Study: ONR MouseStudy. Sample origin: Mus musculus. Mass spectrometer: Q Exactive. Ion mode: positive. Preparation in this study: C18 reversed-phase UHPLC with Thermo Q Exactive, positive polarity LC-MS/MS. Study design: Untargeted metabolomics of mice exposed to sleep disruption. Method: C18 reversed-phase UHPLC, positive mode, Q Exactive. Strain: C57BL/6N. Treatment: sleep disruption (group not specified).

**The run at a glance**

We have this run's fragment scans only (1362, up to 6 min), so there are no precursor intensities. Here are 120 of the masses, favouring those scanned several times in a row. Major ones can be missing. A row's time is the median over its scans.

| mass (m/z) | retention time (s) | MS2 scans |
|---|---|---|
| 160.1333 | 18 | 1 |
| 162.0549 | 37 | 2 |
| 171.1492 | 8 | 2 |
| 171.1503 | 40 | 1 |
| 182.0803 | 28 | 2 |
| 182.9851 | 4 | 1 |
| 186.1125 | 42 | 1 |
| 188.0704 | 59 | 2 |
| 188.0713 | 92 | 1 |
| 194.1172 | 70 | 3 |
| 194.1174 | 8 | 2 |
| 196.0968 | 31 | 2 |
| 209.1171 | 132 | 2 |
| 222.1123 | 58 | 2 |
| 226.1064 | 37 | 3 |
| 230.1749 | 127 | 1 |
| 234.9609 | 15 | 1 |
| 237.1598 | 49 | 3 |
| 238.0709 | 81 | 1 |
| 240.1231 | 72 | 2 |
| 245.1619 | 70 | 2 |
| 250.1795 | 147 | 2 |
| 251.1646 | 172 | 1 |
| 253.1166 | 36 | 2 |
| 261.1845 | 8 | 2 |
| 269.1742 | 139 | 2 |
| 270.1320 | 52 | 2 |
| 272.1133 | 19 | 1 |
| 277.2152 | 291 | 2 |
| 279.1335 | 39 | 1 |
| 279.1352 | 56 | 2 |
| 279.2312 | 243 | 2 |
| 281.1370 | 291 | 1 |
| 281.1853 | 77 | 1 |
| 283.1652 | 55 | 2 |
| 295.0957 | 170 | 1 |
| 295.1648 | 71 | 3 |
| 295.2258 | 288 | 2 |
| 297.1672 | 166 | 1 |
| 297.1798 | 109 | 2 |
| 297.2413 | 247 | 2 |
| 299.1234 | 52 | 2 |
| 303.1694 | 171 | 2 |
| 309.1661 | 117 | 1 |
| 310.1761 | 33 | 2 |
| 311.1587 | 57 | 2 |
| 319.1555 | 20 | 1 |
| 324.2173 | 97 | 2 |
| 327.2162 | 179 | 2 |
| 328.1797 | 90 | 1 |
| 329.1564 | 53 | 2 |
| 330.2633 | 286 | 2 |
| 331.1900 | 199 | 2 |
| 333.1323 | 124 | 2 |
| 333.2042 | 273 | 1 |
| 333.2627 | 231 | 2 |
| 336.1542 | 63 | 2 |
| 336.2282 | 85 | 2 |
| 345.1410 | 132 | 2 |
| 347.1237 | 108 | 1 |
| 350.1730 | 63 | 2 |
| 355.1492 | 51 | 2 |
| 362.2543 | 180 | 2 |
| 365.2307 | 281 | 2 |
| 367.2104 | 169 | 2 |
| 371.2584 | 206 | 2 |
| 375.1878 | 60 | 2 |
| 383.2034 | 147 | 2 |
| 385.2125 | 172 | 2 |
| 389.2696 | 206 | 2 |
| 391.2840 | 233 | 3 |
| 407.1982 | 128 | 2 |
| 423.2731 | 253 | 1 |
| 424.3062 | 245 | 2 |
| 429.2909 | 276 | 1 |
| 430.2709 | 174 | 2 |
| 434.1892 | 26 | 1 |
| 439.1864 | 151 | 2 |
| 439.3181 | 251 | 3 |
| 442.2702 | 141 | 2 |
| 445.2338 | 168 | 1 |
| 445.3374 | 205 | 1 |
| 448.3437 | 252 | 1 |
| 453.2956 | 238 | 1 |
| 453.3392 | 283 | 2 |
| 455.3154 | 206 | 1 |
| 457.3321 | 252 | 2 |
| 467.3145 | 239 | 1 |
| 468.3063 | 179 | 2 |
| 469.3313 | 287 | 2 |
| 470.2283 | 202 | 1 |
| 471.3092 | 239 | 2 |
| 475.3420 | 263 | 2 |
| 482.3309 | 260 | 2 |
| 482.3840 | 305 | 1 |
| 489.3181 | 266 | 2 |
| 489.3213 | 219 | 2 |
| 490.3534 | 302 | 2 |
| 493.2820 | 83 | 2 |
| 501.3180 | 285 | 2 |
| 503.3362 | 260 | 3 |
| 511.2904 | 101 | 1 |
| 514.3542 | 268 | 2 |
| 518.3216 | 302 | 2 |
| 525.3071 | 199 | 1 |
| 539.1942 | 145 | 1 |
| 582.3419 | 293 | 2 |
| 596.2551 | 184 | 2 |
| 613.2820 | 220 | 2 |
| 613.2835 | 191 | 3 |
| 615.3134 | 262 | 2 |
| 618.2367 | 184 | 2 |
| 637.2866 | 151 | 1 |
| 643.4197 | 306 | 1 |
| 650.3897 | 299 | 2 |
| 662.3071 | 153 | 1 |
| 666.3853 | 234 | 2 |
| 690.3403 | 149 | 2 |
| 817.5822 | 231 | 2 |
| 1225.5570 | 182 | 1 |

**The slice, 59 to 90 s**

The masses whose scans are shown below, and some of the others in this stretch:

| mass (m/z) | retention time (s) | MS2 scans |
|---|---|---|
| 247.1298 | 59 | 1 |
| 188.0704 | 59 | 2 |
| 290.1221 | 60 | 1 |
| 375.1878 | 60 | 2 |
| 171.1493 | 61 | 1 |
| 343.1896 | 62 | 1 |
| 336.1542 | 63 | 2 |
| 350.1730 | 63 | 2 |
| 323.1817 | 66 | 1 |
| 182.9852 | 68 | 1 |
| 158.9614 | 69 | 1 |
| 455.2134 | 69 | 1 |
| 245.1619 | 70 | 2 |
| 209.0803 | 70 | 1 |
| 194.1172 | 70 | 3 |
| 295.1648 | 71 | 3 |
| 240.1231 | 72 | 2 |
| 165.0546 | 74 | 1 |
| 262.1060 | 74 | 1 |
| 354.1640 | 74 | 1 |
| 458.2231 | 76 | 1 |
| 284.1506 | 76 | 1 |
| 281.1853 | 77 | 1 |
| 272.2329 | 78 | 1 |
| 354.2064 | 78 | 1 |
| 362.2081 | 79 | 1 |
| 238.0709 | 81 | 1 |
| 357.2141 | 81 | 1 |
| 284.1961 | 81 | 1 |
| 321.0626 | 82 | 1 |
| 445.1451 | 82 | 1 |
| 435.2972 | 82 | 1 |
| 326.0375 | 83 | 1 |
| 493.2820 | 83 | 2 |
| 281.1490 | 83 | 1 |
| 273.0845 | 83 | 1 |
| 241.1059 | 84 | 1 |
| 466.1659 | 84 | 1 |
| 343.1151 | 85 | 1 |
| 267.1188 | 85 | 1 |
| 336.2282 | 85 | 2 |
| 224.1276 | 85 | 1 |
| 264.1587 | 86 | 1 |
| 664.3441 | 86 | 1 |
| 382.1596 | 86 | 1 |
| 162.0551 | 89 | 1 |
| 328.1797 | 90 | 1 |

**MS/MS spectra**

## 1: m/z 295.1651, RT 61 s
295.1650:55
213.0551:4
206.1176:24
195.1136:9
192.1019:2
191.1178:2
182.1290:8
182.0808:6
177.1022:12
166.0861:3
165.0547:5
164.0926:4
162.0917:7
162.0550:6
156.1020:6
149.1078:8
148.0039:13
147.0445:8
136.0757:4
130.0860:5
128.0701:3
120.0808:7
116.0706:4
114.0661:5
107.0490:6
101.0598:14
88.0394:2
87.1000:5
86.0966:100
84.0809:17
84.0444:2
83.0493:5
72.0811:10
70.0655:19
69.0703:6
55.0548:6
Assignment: C15H23N2O4+; most likely C15H22N2O4 as [M+H]+. No structure assigned.
Chance of each structure for C15H22N2O4 [M+H]+: Ile-Tyr, CCC(C)C(N)C(=O)NC(Cc1ccc(O)cc1)C(=O)O: 0.07 | H-Leu-Tyr-OH, CC(C)CC(N)C(=O)NC(Cc1ccc(O)cc1)C(=O)O: 0.05 | none of these: 0.88
Assigned peaks: m/z 295.1650 C15H23N2O4+ precursor | m/z 206.1176 C12H16NO2+ | m/z 195.1136 C10H15N2O2+ | m/z 182.0808 C9H12NO3+ | m/z 177.1022 C10H13N2O+ | m/z 165.0547 C9H9O3+ | m/z 164.0926 C6H14NO4+ | m/z 162.0917 C10H12NO+ | m/z 162.0550 C9H8NO2+ | m/z 156.1020 C8H14NO2+ | m/z 149.1078 C9H13N2+ | m/z 147.0445 C9H7O2+ | m/z 136.0757 C8H10NO+ | m/z 130.0860 C6H12NO2+ | m/z 120.0808 C8H10N+ | m/z 116.0706 C5H10NO2+ | m/z 107.0490 C7H7O+ | m/z 101.0598 C5H9O2+ | m/z 86.0966 C5H12N+ | m/z 84.0809 C5H10N+ | m/z 83.0493 C5H7O+ | m/z 72.0811 C4H10N+ | m/z 70.0655 C4H8N+ | m/z 69.0703 C5H9+ | m/z 55.0548 C4H7+

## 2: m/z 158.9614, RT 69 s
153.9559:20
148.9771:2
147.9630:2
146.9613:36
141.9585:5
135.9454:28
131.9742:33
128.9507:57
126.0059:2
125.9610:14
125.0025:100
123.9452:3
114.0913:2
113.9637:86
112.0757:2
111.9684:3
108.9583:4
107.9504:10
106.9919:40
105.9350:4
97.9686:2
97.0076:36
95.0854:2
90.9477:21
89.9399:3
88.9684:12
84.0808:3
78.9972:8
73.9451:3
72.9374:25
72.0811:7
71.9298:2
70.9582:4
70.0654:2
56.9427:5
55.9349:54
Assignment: Reads as salt cluster ion.

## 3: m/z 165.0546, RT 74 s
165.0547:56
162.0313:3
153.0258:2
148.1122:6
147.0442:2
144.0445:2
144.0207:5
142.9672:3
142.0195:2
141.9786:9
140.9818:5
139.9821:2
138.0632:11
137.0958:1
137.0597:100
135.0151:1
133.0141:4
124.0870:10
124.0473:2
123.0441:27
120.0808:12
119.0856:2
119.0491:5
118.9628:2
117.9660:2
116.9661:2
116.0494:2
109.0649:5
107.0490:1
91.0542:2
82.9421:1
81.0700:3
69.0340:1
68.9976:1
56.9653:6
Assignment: Formula candidates: C9H9O3+, score 0.92. Assuming C9H9O3+: fragments: 137.0597 C8H9O2+, 123.0441 C7H7O2+, 119.0491 C8H7O+, 109.0649 C7H9O+. Losses from the precursor: CO to 137.0597, C2H2O to 123.0441.

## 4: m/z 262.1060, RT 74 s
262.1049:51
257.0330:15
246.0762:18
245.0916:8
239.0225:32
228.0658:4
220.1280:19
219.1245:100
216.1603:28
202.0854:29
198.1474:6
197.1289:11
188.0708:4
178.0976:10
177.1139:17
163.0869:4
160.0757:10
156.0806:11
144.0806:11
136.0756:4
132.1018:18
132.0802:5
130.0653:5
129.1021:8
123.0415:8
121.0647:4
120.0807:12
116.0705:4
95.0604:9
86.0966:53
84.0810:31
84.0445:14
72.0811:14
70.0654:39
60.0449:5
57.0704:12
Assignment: C12H17NNaO4+; most likely C12H17NO4 as [M+Na]+. No structure assigned.
Chance of each structure for C12H17NO4 [M+Na]+: Methyldopate, CCOC(=O)C(C)(N)Cc1ccc(O)c(O)c1: 0.17 | none of these: 0.83
Assigned peaks: m/z 262.1049 C12H17NNaO4+ precursor | m/z 202.0854 C12H12NO2+ | m/z 188.0708 C11H10NO2+ | m/z 177.1139 C11H15NO+• | m/z 160.0757 C10H10NO+ | m/z 156.0806 C11H10N+ | m/z 144.0806 C10H10N+ | m/z 136.0756 C8H10NO+ | m/z 132.1018 C6H14NO2+ | m/z 132.0802 C9H10N+ | m/z 130.0653 C9H8N+ | m/z 123.0415 C5H8NaO2+ | m/z 120.0807 C8H10N+ | m/z 116.0705 C5H10NO2+ | m/z 86.0966 C5H12N+ | m/z 84.0810 C5H10N+ | m/z 84.0445 C4H6NO+ | m/z 72.0811 C4H10N+ | m/z 70.0654 C4H8N+ | m/z 60.0449 C2H6NO+ | m/z 57.0704 C4H9+

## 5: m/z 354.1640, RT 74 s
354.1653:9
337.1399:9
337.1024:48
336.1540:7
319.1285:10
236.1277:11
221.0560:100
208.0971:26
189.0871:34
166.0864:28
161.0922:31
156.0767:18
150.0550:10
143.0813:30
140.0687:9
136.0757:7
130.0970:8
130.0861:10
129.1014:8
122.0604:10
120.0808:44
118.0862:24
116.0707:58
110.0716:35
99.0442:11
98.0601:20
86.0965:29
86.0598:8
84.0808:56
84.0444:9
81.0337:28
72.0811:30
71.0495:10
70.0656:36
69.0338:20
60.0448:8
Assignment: Tentatively Phe-Thr-Ser, CC(O)C(NC(=O)C(N)Cc1ccccc1)C(=O)NC(CO)C(=O)O or a related isomer (C16H23N3O6, [M+H]+).
Assigned peaks: m/z 354.1653 C16H24N3O6+ precursor | m/z 337.1399 C16H21N2O6+ | m/z 336.1540 C16H22N3O5+ | m/z 319.1285 C16H19N2O5+ | m/z 236.1277 C13H18NO3+ | m/z 221.0560 C10H9N2O4+ | m/z 208.0971 C11H14NO3+ | m/z 189.0871 C7H13N2O4+ | m/z 166.0864 C9H12NO2+ | m/z 161.0922 C6H13N2O3+ | m/z 156.0767 C6H10N3O2+ | m/z 150.0550 C8H8NO2+ | m/z 143.0813 C6H11N2O2+ | m/z 136.0757 C8H10NO+ | m/z 130.0970 C5H12N3O+ | m/z 130.0861 C6H12NO2+ | m/z 129.1014 C6H13N2O+ | m/z 122.0604 C7H8NO+ | m/z 120.0808 C8H10N+ | m/z 118.0862 C5H12NO2+ | m/z 116.0707 C5H10NO2+ | m/z 110.0716 C5H8N3+ | m/z 99.0442 C5H7O2+ | m/z 98.0601 C5H8NO+ | m/z 86.0965 C5H12N+ | m/z 86.0598 C4H8NO+ | m/z 84.0808 C5H10N+ | m/z 84.0444 C4H6NO+ | m/z 81.0337 C5H5O+ | m/z 72.0811 C4H10N+ | m/z 71.0495 C4H7O+ | m/z 70.0656 C4H8N+ | m/z 69.0338 C4H5O+ | m/z 60.0448 C2H6NO+

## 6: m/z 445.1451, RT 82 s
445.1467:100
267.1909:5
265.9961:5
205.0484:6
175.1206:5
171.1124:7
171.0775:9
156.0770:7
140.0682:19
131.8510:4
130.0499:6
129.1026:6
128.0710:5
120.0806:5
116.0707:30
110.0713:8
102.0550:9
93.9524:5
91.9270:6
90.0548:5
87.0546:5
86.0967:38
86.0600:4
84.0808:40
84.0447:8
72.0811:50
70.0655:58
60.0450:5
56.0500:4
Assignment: Small ions: 130.0499 C5H8NO3+, 120.0806 C8H10N+, 116.0707 C5H10NO2+, 102.0550 C4H8NO2+, 90.0548 C3H8NO2+, 87.0546 C3H7N2O+, 86.0967 C5H12N+, 86.0600 C4H8NO+, 84.0808 C5H10N+, 84.0447 C4H6NO+, 72.0811 C4H10N+, 70.0655 C4H8N+, 60.0450 C2H6NO+, 56.0500 C3H6N+.

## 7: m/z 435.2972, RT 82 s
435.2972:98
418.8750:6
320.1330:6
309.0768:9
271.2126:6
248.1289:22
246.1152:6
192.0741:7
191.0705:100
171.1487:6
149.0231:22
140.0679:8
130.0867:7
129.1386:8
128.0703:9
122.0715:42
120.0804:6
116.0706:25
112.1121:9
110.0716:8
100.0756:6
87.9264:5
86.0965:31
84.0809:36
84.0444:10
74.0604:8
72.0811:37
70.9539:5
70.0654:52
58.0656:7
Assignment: Formula candidates: C23H39N4O4+, score 0.10. Small ions: 130.0867 C6H12NO2+, 129.1386 C7H17N2+, 120.0804 C8H10N+, 116.0706 C5H10NO2+, 112.1121 C7H14N+, 86.0965 C5H12N+, 84.0809 C5H10N+, 84.0444 C4H6NO+, 74.0604 C3H8NO+, 72.0811 C4H10N+, 70.0654 C4H8N+, 58.0656 C3H8N+.

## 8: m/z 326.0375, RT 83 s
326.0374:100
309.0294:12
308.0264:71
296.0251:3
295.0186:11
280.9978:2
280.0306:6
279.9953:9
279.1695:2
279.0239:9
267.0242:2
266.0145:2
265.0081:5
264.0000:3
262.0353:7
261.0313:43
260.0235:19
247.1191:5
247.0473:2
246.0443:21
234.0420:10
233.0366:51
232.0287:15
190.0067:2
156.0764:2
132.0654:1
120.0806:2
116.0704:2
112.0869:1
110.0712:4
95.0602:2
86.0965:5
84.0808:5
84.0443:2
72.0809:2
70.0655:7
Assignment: Likely Urothion, CSc1c(C(O)CO)sc2nc3nc(N)[nH]c(=O)c3nc12 (C11H11N5O3S2, [M+H]+).
Chance of each structure for C11H11N5O3S2 [M+H]+: Urothion, CSc1c(C(O)CO)sc2nc3nc(N)[nH]c(=O)c3nc12: 0.77 | none of these: 0.23
Assigned peaks: m/z 326.0374 C11H12N5O3S2+ precursor | m/z 308.0264 C11H10N5O2S2+ | m/z 295.0186 C10H9N5O2S2+• | m/z 280.0306 C10H10N5OS2+ | m/z 279.9953 C9H6N5O2S2+ | m/z 279.0239 C10H9N5OS2+• | m/z 261.0313 C10H7N5O2S+• | m/z 260.0235 C10H6N5O2S+ | m/z 246.0443 C10H8N5OS+ | m/z 232.0287 C9H6N5OS+ | m/z 110.0712 C5H8N3+ | m/z 70.0655 C4H8N+

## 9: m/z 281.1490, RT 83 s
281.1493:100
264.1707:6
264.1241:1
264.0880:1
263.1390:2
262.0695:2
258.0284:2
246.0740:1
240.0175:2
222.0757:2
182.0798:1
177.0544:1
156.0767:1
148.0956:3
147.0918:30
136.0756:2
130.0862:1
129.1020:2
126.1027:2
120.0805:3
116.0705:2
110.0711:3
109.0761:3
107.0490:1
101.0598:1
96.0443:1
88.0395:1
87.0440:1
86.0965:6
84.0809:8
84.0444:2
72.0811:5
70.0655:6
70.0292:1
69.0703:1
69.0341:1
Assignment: C14H21N2O4+; most likely C14H20N2O4 as [M+H]+. No structure assigned.
Assigned peaks: m/z 281.1493 C14H21N2O4+ precursor | m/z 263.1390 C14H19N2O3+ | m/z 222.0757 C11H12NO4+ | m/z 147.0918 C9H11N2+ | m/z 136.0756 C8H10NO+ | m/z 129.1020 C6H13N2O+ | m/z 120.0805 C8H10N+ | m/z 116.0705 C5H10NO2+ | m/z 109.0761 C6H9N2+ | m/z 86.0965 C5H12N+ | m/z 84.0809 C5H10N+ | m/z 84.0444 C4H6NO+ | m/z 72.0811 C4H10N+ | m/z 70.0655 C4H8N+

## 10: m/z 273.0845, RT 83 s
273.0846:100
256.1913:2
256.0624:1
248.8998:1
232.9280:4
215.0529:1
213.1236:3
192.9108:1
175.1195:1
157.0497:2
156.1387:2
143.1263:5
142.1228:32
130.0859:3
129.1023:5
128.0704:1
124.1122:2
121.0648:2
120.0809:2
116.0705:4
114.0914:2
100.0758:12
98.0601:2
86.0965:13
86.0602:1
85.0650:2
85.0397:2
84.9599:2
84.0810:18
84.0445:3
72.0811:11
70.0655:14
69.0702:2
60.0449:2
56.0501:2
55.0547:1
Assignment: Composition C12H14N2NaO4+; not identified further. Another ion of the same compound would help confirm this.
Assigned peaks: m/z 273.0846 C12H14N2NaO4+ precursor | m/z 157.0497 C7H9O4+ | m/z 130.0859 C6H12NO2+ | m/z 128.0704 C6H10NO2+ | m/z 121.0648 C8H9O+ | m/z 120.0809 C8H10N+ | m/z 116.0705 C5H10NO2+ | m/z 114.0914 C6H12NO+ | m/z 100.0758 C5H10NO+ | m/z 98.0601 C5H8NO+ | m/z 85.0650 C5H9O+ | m/z 85.0397 C3H5N2O+ | m/z 84.0810 C5H10N+ | m/z 84.0445 C4H6NO+ | m/z 72.0811 C4H10N+ | m/z 70.0655 C4H8N+ | m/z 69.0702 C5H9+ | m/z 60.0449 C2H6NO+ | m/z 56.0501 C3H6N+

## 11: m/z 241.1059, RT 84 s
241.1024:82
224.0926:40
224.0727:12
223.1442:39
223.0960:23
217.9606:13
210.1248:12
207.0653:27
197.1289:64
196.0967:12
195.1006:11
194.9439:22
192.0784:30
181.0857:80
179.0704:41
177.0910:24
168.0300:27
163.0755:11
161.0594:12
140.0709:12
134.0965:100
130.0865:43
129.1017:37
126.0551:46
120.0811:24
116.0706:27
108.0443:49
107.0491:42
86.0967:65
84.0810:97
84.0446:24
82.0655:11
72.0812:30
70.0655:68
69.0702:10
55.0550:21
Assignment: Losses from the precursor: H2O to 223.0960, CH2O2 to 195.1006, C2H4O2 to 181.0857, CH2O2 + H2O to 177.0910. Small ions: 134.0965 C9H12N+, 120.0811 C8H10N+, 116.0706 C5H10NO2+, 86.0967 C5H12N+, 84.0810 C5H10N+, 84.0446 C4H6NO+, 82.0655 C5H8N+, 72.0812 C4H10N+, 70.0655 C4H8N+, 69.0702 C5H9+, 55.0550 C4H7+.

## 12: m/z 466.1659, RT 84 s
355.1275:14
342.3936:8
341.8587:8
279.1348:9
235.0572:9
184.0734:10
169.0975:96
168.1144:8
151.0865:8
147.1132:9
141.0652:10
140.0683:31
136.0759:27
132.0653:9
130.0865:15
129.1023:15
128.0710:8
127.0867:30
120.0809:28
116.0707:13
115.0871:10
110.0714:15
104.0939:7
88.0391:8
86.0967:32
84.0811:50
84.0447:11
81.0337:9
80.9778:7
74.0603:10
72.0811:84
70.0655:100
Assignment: Formula candidates: C17H28N3O12+, score 0.39. Small ions: 141.0652 C6H9N2O2+, 132.0653 C5H10NO3+, 128.0710 C6H10NO2+, 120.0809 C8H10N+, 116.0707 C5H10NO2+, 115.0871 C5H11N2O+, 88.0391 C3H6NO2+, 86.0967 C5H12N+, 84.0811 C5H10N+, 84.0447 C4H6NO+, 74.0603 C3H8NO+, 72.0811 C4H10N+, 70.0655 C4H8N+.

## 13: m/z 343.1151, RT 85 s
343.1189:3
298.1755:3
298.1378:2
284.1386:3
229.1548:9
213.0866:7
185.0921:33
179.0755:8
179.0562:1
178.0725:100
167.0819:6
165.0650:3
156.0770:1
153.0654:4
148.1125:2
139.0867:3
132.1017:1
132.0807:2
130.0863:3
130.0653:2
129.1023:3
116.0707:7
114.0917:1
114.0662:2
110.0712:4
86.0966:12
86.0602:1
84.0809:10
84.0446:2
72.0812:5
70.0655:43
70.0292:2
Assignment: Small ions: 116.0707 C5H10NO2+, 86.0966 C5H12N+, 84.0809 C5H10N+, 72.0812 C4H10N+, 70.0655 C4H8N+.

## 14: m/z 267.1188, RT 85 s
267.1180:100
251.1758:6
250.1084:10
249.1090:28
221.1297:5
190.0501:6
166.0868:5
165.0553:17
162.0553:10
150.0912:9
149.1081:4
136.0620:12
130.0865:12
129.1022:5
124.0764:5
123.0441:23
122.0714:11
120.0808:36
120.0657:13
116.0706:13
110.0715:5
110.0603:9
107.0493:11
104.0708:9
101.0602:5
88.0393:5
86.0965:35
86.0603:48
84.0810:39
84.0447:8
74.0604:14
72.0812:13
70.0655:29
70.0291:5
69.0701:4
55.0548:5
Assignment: Formula candidates: C9H19N2O7+, score 0.68. The first would be C9H18N2O7 as [M+H]+. Assuming C9H19N2O7+: assigned ions: 249.1090 C9H17N2O6+, 130.0865 C6H12NO2+, 129.1022 C6H13N2O+, 124.0764 C7H10NO+, 123.0441 C7H7O2+, 120.0808 C8H10N+, 120.0657 C4H10NO3+, 116.0706 C5H10NO2+, 110.0603 C6H8NO+, 107.0493 C7H7O+, 104.0708 C4H10NO2+, 101.0602 C5H9O2+, 88.0393 C3H6NO2+, 86.0965 C5H12N+, 86.0603 C4H8NO+, 84.0810 C5H10N+, 84.0447 C4H6NO+, 74.0604 C3H8NO+, 72.0812 C4H10N+, 70.0655 C4H8N+, 70.0291 C3H4NO+, 69.0701 C5H9+, 55.0548 C4H7+. Losses from the precursor: H2O to 249.1090.

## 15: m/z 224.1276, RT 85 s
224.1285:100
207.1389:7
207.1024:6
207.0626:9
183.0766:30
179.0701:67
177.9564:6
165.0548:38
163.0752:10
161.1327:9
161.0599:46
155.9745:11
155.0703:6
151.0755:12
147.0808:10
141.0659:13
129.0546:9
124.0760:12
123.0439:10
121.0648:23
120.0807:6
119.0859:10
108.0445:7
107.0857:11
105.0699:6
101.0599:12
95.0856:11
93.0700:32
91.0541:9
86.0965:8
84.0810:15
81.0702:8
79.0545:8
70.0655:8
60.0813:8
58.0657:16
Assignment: Ion formula probably C12H18NO3+.
Assigned peaks: m/z 224.1285 C12H18NO3+ precursor | m/z 207.1024 C12H15O3+ | m/z 179.0701 C10H11O3+ | m/z 165.0548 C9H9O3+ | m/z 163.0752 C10H11O2+ | m/z 161.0599 C10H9O2+ | m/z 155.0703 C8H11O3+ | m/z 151.0755 C9H11O2+ | m/z 147.0808 C10H11O+ | m/z 129.0546 C6H9O3+ | m/z 124.0760 C7H10NO+ | m/z 123.0439 C7H7O2+ | m/z 121.0648 C8H9O+ | m/z 120.0807 C8H10N+ | m/z 119.0859 C9H11+ | m/z 108.0445 C6H6NO+ | m/z 107.0857 C8H11+ | m/z 105.0699 C8H9+ | m/z 101.0599 C5H9O2+ | m/z 95.0856 C7H11+ | m/z 93.0700 C7H9+ | m/z 91.0541 C7H7+ | m/z 86.0965 C5H12N+ | m/z 84.0810 C5H10N+ | m/z 81.0702 C6H9+ | m/z 79.0545 C6H7+ | m/z 70.0655 C4H8N+ | m/z 60.0813 C3H10N+ | m/z 58.0657 C3H8N+

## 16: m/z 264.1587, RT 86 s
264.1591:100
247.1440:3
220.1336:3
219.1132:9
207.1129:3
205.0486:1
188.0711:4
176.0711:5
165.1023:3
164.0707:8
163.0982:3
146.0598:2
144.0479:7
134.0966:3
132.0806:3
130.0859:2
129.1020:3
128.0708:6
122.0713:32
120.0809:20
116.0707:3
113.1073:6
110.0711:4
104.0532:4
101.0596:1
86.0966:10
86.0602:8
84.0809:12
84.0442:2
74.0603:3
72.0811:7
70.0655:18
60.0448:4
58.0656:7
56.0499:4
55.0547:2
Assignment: Ion formula probably C15H22NO3+.
Assigned peaks: m/z 264.1591 C15H22NO3+ precursor | m/z 220.1336 C13H18NO2+ | m/z 176.0711 C10H10NO2+ | m/z 164.0707 C9H10NO2+ | m/z 146.0598 C9H8NO+ | m/z 134.0966 C9H12N+ | m/z 132.0806 C9H10N+ | m/z 130.0859 C6H12NO2+ | m/z 128.0708 C6H10NO2+ | m/z 120.0809 C8H10N+ | m/z 116.0707 C5H10NO2+ | m/z 101.0596 C5H9O2+ | m/z 86.0966 C5H12N+ | m/z 86.0602 C4H8NO+ | m/z 84.0809 C5H10N+ | m/z 84.0442 C4H6NO+ | m/z 74.0603 C3H8NO+ | m/z 72.0811 C4H10N+ | m/z 70.0655 C4H8N+ | m/z 60.0448 C2H6NO+ | m/z 58.0656 C3H8N+ | m/z 56.0499 C3H6N+ | m/z 55.0547 C4H7+

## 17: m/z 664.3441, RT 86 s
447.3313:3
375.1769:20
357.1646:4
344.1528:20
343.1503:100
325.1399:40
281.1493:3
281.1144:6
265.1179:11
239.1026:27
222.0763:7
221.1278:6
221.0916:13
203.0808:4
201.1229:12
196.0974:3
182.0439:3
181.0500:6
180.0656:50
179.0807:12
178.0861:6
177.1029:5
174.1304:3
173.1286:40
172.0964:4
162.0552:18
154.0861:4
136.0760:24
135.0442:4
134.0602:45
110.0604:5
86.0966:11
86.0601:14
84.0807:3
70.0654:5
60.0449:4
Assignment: Small ions: 86.0966 C5H12N+, 86.0601 C4H8NO+.

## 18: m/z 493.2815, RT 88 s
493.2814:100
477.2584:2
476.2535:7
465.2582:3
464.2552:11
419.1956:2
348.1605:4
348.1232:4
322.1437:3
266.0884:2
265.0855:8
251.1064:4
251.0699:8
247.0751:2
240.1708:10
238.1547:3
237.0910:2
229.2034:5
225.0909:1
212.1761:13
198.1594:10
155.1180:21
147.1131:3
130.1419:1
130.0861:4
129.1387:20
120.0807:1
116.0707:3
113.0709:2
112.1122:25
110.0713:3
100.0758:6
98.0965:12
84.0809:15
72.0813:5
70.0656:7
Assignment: Tentatively O=C1C2c3cc(ccc3OC2c2ccc(O)cc2)C2CC(O)=NCCCN1CCCCNCCCN2 or a related isomer (C28H36N4O4, [M+H]+).
Chance of each structure for C28H36N4O4 [M+H]+: O=C1C2c3cc(ccc3OC2c2ccc(O)cc2)C2CC(O)=NCCCN1CCCCNCCCN2: 0.36 | O=C1CC2NCCCNCCCCN(CCCN1)C(=O)C1c3c(cccc32)OC1c1ccc(O)cc1: 0.12 | O=C1CC2NCCCNCCCCN(CCCN1)C(=O)C=Cc1ccc(O)c(c1)Oc1ccc2cc1: 0.09 | O=C1CC2NCCCCNCCCN(CCCN1)C(=O)C1c3cc2ccc3OC1c1ccc(O)cc1: 0.06 | none of these: 0.37
Assigned peaks: m/z 493.2814 C28H37N4O4+ precursor | m/z 476.2535 C28H34N3O4+ | m/z 464.2552 C27H34N3O4+ | m/z 419.1956 C25H27N2O4+ | m/z 348.1605 C22H22NO3+ | m/z 348.1232 C21H18NO4+ | m/z 322.1437 C20H20NO3+ | m/z 265.0855 C17H13O3+ | m/z 251.1064 C17H15O2+ | m/z 251.0699 C16H11O3+ | m/z 247.0751 C17H11O2+ | m/z 240.1708 C12H22N3O2+ | m/z 238.1547 C12H20N3O2+ | m/z 237.0910 C16H13O2+ | m/z 229.2034 C11H25N4O+ | m/z 225.0909 C15H13O2+ | m/z 212.1761 C11H22N3O+ | m/z 198.1594 C10H20N3O+ | m/z 155.1180 C8H15N2O+ | m/z 147.1131 C6H15N2O2+ | m/z 130.0861 C6H12NO2+ | m/z 129.1387 C7H17N2+ | m/z 120.0807 C8H10N+ | m/z 116.0707 C5H10NO2+ | m/z 113.0709 C5H9N2O+ | m/z 112.1122 C7H14N+ | m/z 110.0713 C5H8N3+ | m/z 100.0758 C5H10NO+ | m/z 98.0965 C6H12N+ | m/z 84.0809 C5H10N+ | m/z 72.0813 C4H10N+ | m/z 70.0656 C4H8N+

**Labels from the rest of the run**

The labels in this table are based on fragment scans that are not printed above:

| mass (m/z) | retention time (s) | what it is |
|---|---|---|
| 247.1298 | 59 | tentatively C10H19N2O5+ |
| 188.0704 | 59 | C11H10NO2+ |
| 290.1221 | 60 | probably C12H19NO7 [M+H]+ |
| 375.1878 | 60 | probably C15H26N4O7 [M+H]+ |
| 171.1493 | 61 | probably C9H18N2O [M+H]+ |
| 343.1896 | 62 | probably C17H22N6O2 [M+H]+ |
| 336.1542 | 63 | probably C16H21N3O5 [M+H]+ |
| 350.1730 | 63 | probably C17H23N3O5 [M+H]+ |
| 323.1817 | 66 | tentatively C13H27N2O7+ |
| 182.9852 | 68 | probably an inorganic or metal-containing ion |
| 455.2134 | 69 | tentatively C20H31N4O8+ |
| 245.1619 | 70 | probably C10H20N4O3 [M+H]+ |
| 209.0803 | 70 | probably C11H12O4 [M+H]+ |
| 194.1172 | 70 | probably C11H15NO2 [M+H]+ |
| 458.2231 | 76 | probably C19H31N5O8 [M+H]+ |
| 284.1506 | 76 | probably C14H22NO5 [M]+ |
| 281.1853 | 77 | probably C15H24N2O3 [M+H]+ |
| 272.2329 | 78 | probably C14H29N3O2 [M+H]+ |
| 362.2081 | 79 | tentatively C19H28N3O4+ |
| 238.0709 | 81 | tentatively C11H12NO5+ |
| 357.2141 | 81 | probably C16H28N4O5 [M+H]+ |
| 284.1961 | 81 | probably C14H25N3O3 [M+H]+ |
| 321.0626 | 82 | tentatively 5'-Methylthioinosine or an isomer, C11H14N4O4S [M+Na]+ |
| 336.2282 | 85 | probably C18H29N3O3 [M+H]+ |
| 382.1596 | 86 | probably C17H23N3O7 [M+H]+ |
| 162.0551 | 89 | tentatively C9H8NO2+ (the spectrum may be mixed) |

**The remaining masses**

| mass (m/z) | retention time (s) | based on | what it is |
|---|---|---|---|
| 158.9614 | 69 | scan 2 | probably a salt cluster ion |
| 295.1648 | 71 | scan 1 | probably C15H22N2O4 [M+H]+ |
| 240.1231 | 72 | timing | probably [M+H]+ of the molecule that gives 262.1060 (C12H17NO4) |
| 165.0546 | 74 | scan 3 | not assigned |
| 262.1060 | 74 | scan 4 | probably C12H17NO4 [M+Na]+ |
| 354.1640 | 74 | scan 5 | tentatively Phe-Thr-Ser or an isomer, C16H23N3O6 [M+H]+ |
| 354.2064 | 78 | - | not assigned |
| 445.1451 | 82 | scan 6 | not assigned |
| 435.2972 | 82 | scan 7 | not assigned |
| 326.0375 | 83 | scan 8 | likely Urothion, C11H11N5O3S2 [M+H]+ |
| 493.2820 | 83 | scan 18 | tentatively O=C1C2c3cc(ccc3OC2c2ccc(O)cc2)C2CC(O)=NCCCN1CCCCNCCCN2 or an isomer, C28H36N4O4 [M+H]+ |
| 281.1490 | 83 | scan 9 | probably C14H20N2O4 [M+H]+ |
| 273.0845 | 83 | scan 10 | probably C12H14N2NaO4+ |
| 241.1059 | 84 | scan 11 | not assigned |
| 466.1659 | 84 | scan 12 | not assigned |
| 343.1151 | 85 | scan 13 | not assigned |
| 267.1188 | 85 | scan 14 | not assigned |
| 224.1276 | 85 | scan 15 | tentatively C12H18NO3+ |
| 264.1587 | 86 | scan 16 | tentatively C15H22NO3+ |
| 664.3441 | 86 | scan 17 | not assigned |
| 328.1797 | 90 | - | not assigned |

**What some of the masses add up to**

- At 74 s, 2 masses probably come from one molecule, C12H17NO4: 262.1060 [M+Na]+ and 240.1231 [M+H]+.